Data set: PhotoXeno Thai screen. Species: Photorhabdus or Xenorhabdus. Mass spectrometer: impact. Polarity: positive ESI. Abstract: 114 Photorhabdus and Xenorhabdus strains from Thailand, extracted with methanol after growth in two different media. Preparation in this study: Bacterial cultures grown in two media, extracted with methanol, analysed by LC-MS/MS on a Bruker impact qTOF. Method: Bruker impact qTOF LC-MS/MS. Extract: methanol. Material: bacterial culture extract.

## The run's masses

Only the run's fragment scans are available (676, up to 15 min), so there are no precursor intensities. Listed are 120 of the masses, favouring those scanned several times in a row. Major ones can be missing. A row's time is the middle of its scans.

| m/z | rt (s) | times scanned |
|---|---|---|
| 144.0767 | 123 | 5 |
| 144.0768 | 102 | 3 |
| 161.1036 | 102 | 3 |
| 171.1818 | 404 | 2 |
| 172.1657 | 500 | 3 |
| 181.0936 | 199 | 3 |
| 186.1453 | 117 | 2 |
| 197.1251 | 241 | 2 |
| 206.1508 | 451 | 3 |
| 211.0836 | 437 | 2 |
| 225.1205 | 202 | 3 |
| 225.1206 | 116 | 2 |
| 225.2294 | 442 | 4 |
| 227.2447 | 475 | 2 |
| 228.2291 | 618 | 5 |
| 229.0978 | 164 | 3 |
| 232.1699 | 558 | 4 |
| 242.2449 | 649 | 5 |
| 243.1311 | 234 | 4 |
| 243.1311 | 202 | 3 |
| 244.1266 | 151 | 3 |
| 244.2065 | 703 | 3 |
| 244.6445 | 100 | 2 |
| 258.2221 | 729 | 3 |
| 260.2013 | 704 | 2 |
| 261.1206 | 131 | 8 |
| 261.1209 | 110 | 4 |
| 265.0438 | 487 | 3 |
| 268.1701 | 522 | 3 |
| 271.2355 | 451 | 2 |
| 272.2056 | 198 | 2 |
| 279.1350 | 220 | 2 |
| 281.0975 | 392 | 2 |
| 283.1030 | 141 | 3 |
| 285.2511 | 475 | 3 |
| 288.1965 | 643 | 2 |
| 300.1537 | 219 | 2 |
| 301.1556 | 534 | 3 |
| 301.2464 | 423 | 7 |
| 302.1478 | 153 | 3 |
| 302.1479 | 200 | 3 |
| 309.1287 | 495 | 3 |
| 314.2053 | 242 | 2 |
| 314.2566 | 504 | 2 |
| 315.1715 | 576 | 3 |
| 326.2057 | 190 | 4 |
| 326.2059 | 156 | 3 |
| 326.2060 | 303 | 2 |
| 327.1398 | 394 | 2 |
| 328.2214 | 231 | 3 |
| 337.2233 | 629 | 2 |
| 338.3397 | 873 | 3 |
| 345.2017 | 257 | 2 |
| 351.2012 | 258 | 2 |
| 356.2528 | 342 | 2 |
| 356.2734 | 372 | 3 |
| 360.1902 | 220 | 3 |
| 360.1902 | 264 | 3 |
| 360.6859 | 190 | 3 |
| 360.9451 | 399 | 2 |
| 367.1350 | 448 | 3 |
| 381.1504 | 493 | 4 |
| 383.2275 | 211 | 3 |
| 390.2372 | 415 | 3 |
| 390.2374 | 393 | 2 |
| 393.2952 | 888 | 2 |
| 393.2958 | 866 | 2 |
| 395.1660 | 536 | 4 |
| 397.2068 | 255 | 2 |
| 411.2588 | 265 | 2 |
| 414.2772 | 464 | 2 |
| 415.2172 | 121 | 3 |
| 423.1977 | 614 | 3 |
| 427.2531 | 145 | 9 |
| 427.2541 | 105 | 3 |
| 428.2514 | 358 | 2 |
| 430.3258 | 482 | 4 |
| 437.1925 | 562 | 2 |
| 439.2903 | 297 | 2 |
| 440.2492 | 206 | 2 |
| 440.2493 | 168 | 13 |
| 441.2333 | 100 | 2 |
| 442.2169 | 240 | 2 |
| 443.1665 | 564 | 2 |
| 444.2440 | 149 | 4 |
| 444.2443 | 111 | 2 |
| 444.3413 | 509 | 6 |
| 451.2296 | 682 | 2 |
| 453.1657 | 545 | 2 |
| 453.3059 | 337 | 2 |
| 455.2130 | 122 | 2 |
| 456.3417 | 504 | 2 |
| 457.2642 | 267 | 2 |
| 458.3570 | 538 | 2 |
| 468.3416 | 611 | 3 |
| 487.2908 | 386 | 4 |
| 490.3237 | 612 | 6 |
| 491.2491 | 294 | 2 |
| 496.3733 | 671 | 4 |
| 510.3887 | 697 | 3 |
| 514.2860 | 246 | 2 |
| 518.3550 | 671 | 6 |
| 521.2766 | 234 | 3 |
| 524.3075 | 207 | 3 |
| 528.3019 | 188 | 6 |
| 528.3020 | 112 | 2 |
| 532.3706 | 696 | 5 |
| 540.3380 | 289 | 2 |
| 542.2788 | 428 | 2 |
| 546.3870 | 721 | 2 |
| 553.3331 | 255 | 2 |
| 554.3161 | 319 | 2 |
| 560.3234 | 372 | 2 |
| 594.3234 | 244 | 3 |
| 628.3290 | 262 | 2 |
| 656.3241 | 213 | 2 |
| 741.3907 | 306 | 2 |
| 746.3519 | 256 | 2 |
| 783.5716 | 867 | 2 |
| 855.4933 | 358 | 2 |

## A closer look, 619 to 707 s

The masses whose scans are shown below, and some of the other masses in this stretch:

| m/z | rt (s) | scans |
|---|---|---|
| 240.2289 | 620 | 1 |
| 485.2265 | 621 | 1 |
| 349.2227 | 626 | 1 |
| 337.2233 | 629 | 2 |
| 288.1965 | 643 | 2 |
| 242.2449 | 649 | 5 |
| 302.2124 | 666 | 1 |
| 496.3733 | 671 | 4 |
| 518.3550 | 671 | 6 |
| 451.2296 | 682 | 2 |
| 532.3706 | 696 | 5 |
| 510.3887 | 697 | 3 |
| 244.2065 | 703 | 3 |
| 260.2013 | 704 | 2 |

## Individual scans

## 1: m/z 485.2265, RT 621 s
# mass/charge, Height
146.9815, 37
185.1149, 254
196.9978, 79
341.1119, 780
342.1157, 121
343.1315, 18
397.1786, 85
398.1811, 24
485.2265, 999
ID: Ion C22H39NaO8P+, likely [M+Na]+ of C22H39O8P; structure open. Class: Organic phosphoric acids and derivatives.
Chance of each structure for C22H39O8P [M+Na]+:
- CCCCOCCOCCOP(=O)(OCCOCCOCCCC)Oc1ccccc1 (in silico), p=21%
- not listed, p=79%
Fragment ions:
- 485.2265 = C22H39NaO8P+ (precursor)
- 341.1119 = C14H23NaO6P+

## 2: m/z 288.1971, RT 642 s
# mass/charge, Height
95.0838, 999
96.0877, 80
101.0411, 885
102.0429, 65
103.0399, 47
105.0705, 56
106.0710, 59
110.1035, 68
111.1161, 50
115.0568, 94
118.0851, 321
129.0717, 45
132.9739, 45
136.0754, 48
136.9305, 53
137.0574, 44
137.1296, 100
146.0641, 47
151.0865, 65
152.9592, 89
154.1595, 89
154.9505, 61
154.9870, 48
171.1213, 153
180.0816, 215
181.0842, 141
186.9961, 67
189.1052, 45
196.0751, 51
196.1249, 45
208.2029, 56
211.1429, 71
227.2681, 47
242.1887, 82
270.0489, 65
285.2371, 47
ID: Ion formula probably C15H30NO2S+.
Fragment ions:
- 208.2029 = C14H26N+ (loss of CH4O2S)
- 154.1595 = C10H20N+
- 146.0641 = C6H12NOS+
- 137.0574 = C8H9O2+
- 136.0754 = C8H10NO+
- 129.0717 = C7H13S+
- 118.0851 = C5H12NO2+
- 115.0568 = C6H11S+
- 111.1161 = C8H15+
- 105.0705 = C8H9+
- 101.0411 = C5H9S+
- 95.0838 = C7H11+

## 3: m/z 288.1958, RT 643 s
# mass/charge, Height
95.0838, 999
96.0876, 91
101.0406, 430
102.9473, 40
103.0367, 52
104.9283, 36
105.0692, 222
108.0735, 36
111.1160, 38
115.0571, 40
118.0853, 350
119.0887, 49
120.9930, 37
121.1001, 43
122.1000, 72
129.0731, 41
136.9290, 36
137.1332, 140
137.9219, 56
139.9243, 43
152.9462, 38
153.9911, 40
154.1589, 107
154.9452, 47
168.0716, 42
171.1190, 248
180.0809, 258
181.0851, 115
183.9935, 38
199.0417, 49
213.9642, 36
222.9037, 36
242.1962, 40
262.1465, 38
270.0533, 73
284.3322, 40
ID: Fragments with one fitting formula: 154.1589 C10H20N+, 137.1332 C10H17+, 118.0853 C5H12NO2+. Candidate ion formulas, none certain: C15H30NO2S+, score 0.50. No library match.

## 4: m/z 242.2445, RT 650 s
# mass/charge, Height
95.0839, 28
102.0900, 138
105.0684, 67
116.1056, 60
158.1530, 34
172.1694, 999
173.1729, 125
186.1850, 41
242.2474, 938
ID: Level 3: related to the [M+H]+ ion of amylamine-C14:0, CCCCCCCCCCCCCC(=O)NCCCCC, with -C4H8 (-56.0626 Da). (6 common, 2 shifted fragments) Likely C15H31NO, observed as [M+H]+. Probably C4H8 fewer (shorter chain); the site is not known. The link is tentative.
Fragment ions:
- 242.2474 = C15H32NO+ (precursor)
- 186.1850 = C11H24NO+ (loss of C4H8)
- 172.1694 = C10H22NO+ (loss of C5H10)
- 158.1530 = C9H20NO+ (loss of C6H12)
- 116.1056 = C6H14NO+
- 102.0900 = C5H12NO+

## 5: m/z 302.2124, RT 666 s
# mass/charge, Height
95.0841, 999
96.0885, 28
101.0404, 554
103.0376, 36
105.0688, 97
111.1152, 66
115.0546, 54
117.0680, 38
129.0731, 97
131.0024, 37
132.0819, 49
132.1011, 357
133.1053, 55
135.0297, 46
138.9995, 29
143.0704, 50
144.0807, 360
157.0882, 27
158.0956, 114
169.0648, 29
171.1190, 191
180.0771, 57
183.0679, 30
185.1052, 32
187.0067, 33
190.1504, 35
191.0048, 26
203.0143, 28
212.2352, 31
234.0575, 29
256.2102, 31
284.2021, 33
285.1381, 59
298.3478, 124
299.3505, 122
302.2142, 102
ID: Candidate ion formulas, none certain: C16H32NO2S+, score 0.52. If right, neutral C16H31NO2S, [M+H]+. Under C16H32NO2S+: assigned product ions: 171.1190 C10H19S+, 132.1011 C6H14NO2+, 129.0731 C7H13S+, 115.0546 C9H7+, 111.1152 C8H15+, 105.0688 C8H9+, 101.0404 C5H9S+, 95.0841 C7H11+. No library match.

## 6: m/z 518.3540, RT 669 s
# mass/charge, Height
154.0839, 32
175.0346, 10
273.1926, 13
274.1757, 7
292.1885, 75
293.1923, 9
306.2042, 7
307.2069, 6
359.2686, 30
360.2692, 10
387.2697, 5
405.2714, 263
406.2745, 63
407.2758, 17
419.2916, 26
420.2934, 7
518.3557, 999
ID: Ion C27H49N3NaO5+, likely [M+Na]+ of C27H49N3O5; structure open. Class: Carboxylic acids and derivatives.
Fragment ions:
- 518.3557 = C27H49N3NaO5+ (precursor)
- 419.2916 = C24H39N2O4+

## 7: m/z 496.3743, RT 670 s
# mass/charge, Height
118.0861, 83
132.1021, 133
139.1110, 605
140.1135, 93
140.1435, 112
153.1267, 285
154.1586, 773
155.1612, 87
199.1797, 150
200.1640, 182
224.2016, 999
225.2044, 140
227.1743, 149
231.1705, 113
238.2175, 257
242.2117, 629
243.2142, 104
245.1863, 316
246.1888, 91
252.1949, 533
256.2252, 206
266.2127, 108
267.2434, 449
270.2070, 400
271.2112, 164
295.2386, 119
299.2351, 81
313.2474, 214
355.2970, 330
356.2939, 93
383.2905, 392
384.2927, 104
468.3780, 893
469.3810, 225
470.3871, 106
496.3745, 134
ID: Comes out with scan 6, and together they fit one molecule, C27H49N3O5, as [M+Na]+ there and [M+H]+ here. [M+H]+ of C27H49N3O5; probably Xefoampeptide B, CCCCCCCC1CC(=O)NC(CC(C)C)C(=O)NC(CC(C)C)C(=O)NC(C(C)C)C(=O)O1 or a near isomer.
Fragment ions:
- 496.3745 = C27H50N3O5+ (precursor)
- 468.3780 = C26H50N3O4+ (loss of CO)
- 356.2939 = C24H38NO+
- 313.2474 = C17H33N2O3+
- 295.2386 = C17H31N2O2+
- 267.2434 = C16H31N2O+
- 266.2127 = C16H28NO2+
- 256.2252 = C15H30NO2+
- 252.1949 = C15H26NO2+
- 242.2117 = C14H28NO2+
- 238.2175 = C15H28NO+
- 227.1743 = C12H23N2O2+
- 224.2016 = C14H26NO+
- 200.1640 = C11H22NO2+
- 199.1797 = C11H23N2O+
- 154.1586 = C10H20N+
- 153.1267 = C10H17O+
- 140.1435 = C9H18N+
- 139.1110 = C9H15O+
- 132.1021 = C6H14NO2+
- 118.0861 = C5H12NO2+

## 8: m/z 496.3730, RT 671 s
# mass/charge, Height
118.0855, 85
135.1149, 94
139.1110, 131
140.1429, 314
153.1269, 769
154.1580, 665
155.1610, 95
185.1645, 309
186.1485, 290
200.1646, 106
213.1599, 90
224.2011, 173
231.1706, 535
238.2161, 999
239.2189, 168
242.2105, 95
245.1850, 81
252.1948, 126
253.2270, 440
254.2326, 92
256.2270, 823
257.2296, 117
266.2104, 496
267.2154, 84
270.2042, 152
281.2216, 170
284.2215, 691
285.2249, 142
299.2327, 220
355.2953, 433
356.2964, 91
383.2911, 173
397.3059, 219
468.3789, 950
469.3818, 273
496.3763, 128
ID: Comes out with scan 6, and together they fit one molecule, C27H49N3O5, as [M+Na]+ there and [M+H]+ here. Putatively Xefoampeptide B (C27H49N3O5, [M+H]+): CCCCCCCC1CC(=O)NC(CC(C)C)C(=O)NC(CC(C)C)C(=O)NC(C(C)C)C(=O)O1 Regioisomers cannot be ruled out by MS2.
Fragment ions:
- 496.3763 = C27H50N3O5+ (precursor)
- 468.3789 = C26H50N3O4+ (loss of CO)
- 397.3059 = C22H41N2O4+ (loss of C5H9NO)
- 299.2327 = C16H31N2O3+
- 284.2215 = C16H30NO3+
- 281.2216 = C16H29N2O2+
- 266.2104 = C16H28NO2+
- 256.2270 = C15H30NO2+
- 253.2270 = C15H29N2O+
- 238.2161 = C15H28NO+
- 213.1599 = C11H21N2O2+
- 186.1485 = C10H20NO2+
- 185.1645 = C10H21N2O+
- 154.1580 = C10H20N+
- 153.1269 = C10H17O+
- 140.1429 = C9H18N+
- 135.1149 = C10H15+
- 118.0855 = C5H12NO2+

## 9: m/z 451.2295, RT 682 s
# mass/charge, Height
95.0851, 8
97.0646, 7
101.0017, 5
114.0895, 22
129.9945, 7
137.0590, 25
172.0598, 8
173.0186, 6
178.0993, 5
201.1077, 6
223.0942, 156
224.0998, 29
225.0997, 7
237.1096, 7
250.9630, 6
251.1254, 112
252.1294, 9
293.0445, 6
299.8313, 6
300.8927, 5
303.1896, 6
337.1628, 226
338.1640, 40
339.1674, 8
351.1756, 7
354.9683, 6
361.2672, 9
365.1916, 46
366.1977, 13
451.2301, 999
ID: Ion C22H36NaO8+, likely [M+Na]+ of C22H36O8; structure open.
Fragment ions:
- 451.2301 = C22H36NaO8+ (precursor)
- 137.0590 = C8H9O2+

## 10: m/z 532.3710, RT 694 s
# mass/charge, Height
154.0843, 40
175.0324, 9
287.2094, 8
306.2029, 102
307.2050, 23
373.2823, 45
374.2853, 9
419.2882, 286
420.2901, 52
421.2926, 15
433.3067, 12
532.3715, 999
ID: Ion formula probably C28H51N3NaO5+.
Fragment ions:
- 532.3715 = C28H51N3NaO5+ (precursor)
- 433.3067 = C25H41N2O4+

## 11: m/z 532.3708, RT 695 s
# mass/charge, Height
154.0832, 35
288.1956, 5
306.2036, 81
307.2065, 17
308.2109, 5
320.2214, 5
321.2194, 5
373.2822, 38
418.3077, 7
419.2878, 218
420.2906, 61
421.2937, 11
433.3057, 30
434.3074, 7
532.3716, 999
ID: Ion formula probably C28H51N3NaO5+.

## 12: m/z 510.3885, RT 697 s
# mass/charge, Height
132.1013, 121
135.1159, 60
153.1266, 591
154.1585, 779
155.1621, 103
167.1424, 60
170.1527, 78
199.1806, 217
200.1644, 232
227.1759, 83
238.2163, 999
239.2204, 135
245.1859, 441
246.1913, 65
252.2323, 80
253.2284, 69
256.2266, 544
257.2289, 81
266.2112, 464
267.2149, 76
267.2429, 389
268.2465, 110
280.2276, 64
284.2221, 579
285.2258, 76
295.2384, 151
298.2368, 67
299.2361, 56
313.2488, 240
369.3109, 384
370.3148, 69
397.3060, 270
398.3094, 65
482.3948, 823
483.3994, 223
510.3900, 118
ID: Ion C28H52N3O5+, likely [M+H]+ of C28H51N3O5; structure open.
Fragment ions:
- 510.3900 = C28H52N3O5+ (precursor)
- 482.3948 = C27H52N3O4+ (loss of CO)
- 313.2488 = C17H33N2O3+
- 298.2368 = C17H32NO3+
- 295.2384 = C17H31N2O2+
- 284.2221 = C16H30NO3+
- 280.2276 = C17H30NO2+
- 267.2429 = C16H31N2O+
- 266.2112 = C16H28NO2+
- 256.2266 = C15H30NO2+
- 253.2284 = C15H29N2O+
- 252.2323 = C16H30NO+
- 238.2163 = C15H28NO+
- 200.1644 = C11H22NO2+
- 199.1806 = C11H23N2O+
- 170.1527 = C10H20NO+
- 167.1424 = C11H19O+
- 154.1585 = C10H20N+
- 153.1266 = C10H17O+
- 135.1159 = C10H15+
- 132.1013 = C6H14NO2+

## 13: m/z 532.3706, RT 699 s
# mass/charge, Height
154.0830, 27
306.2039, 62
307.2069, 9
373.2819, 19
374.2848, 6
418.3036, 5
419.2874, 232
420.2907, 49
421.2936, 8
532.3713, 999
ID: Appears at about the same time as scan 12, and together they fit one molecule, C28H51N3O5, as [M+H]+ there and [M+Na]+ here. The ion is then C28H51N3NaO5+.

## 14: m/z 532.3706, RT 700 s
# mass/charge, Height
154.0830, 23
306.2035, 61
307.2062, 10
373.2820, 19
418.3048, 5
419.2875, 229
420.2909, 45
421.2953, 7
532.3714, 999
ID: Comes out with scan 12, and together they fit one molecule, C28H51N3O5, as [M+H]+ there and [M+Na]+ here. The ion is then C28H51N3NaO5+.

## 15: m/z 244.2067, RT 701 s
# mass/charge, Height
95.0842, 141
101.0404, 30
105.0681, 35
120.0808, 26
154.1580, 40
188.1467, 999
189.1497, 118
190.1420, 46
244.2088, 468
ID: Candidate ion formulas, none certain: C14H30NS+, score 0.51. If right, neutral C14H29NS, [M+H]+. Under C14H30NS+: peaks explained: 188.1467 C10H22NS+, 95.0842 C7H11+. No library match.

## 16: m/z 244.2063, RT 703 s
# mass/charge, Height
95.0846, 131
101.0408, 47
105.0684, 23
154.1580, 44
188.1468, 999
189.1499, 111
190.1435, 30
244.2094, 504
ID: Candidate ion formulas, none certain: C14H30NS+, score 0.35. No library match.

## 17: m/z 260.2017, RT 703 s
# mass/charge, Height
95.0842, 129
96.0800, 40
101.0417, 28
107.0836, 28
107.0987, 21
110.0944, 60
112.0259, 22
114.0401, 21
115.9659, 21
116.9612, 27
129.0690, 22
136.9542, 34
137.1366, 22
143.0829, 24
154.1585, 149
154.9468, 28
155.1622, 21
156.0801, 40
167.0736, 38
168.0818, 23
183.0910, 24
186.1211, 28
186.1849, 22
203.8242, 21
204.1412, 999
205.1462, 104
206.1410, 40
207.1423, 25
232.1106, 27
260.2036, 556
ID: Losses from the precursor: C4H8 to 204.1412. Fragments with one fitting formula: 154.1585 C10H20N+. Candidate ion formulas, none certain: C14H30NOS+, score 0.50. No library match.

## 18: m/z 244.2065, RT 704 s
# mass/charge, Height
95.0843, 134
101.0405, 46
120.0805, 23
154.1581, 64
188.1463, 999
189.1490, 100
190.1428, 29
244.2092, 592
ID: Losses from the precursor: C4H8 to 188.1463. Candidate ion formulas, none certain: C14H30NS+, score 0.61. If right, neutral C14H29NS, [M+H]+. Under C14H30NS+: assigned ions: 188.1463 C10H22NS+, 154.1581 C10H20N+, 101.0405 C5H9S+, 95.0843 C7H11+. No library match.

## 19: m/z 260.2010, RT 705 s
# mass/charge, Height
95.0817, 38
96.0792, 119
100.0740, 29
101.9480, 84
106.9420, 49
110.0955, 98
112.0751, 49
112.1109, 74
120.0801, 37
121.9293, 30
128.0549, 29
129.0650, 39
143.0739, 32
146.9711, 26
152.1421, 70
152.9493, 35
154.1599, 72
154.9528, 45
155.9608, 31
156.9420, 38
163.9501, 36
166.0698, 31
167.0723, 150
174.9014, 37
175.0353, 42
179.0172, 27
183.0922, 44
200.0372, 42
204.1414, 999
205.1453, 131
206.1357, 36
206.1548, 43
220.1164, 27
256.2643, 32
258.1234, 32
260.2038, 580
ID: Fragments with one fitting formula: 154.1599 C10H20N+, 112.1109 C7H14N+. Candidate ion formulas, none certain: C14H30NOS+, score 0.19. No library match.

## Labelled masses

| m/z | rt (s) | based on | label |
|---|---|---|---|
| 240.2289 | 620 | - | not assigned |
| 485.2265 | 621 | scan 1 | probably C22H39O8P [M+Na]+ |
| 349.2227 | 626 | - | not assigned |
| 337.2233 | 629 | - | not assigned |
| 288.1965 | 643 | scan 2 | tentatively C15H30NO2S+ |
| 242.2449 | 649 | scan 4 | probably C15H31NO [M+H]+ |
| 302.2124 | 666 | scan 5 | not assigned |
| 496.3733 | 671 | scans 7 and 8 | likely Xefoampeptide B or an isomer, C27H49N3O5 [M+H]+ |
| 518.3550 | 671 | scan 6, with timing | probably [M+Na]+ of the molecule that gives 496.3733 (likely Xefoampeptide B or an isomer) |
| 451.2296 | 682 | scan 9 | probably C22H36O8 [M+Na]+ |
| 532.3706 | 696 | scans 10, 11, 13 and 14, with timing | probably [M+Na]+ of the molecule that gives 510.3887 (C28H51N3O5) |
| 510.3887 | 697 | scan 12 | probably C28H51N3O5 [M+H]+ |
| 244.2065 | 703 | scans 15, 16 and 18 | not assigned |
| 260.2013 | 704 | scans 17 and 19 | not assigned |

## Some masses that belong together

- At 671 s, 2 masses probably come from one molecule, likely Xefoampeptide B or an isomer (C27H49N3O5): 496.3733 [M+H]+ and 518.3550 [M+Na]+.
- At 697 s, 2 masses probably come from one molecule, C28H51N3O5: 510.3887 [M+H]+ and 532.3706 [M+Na]+.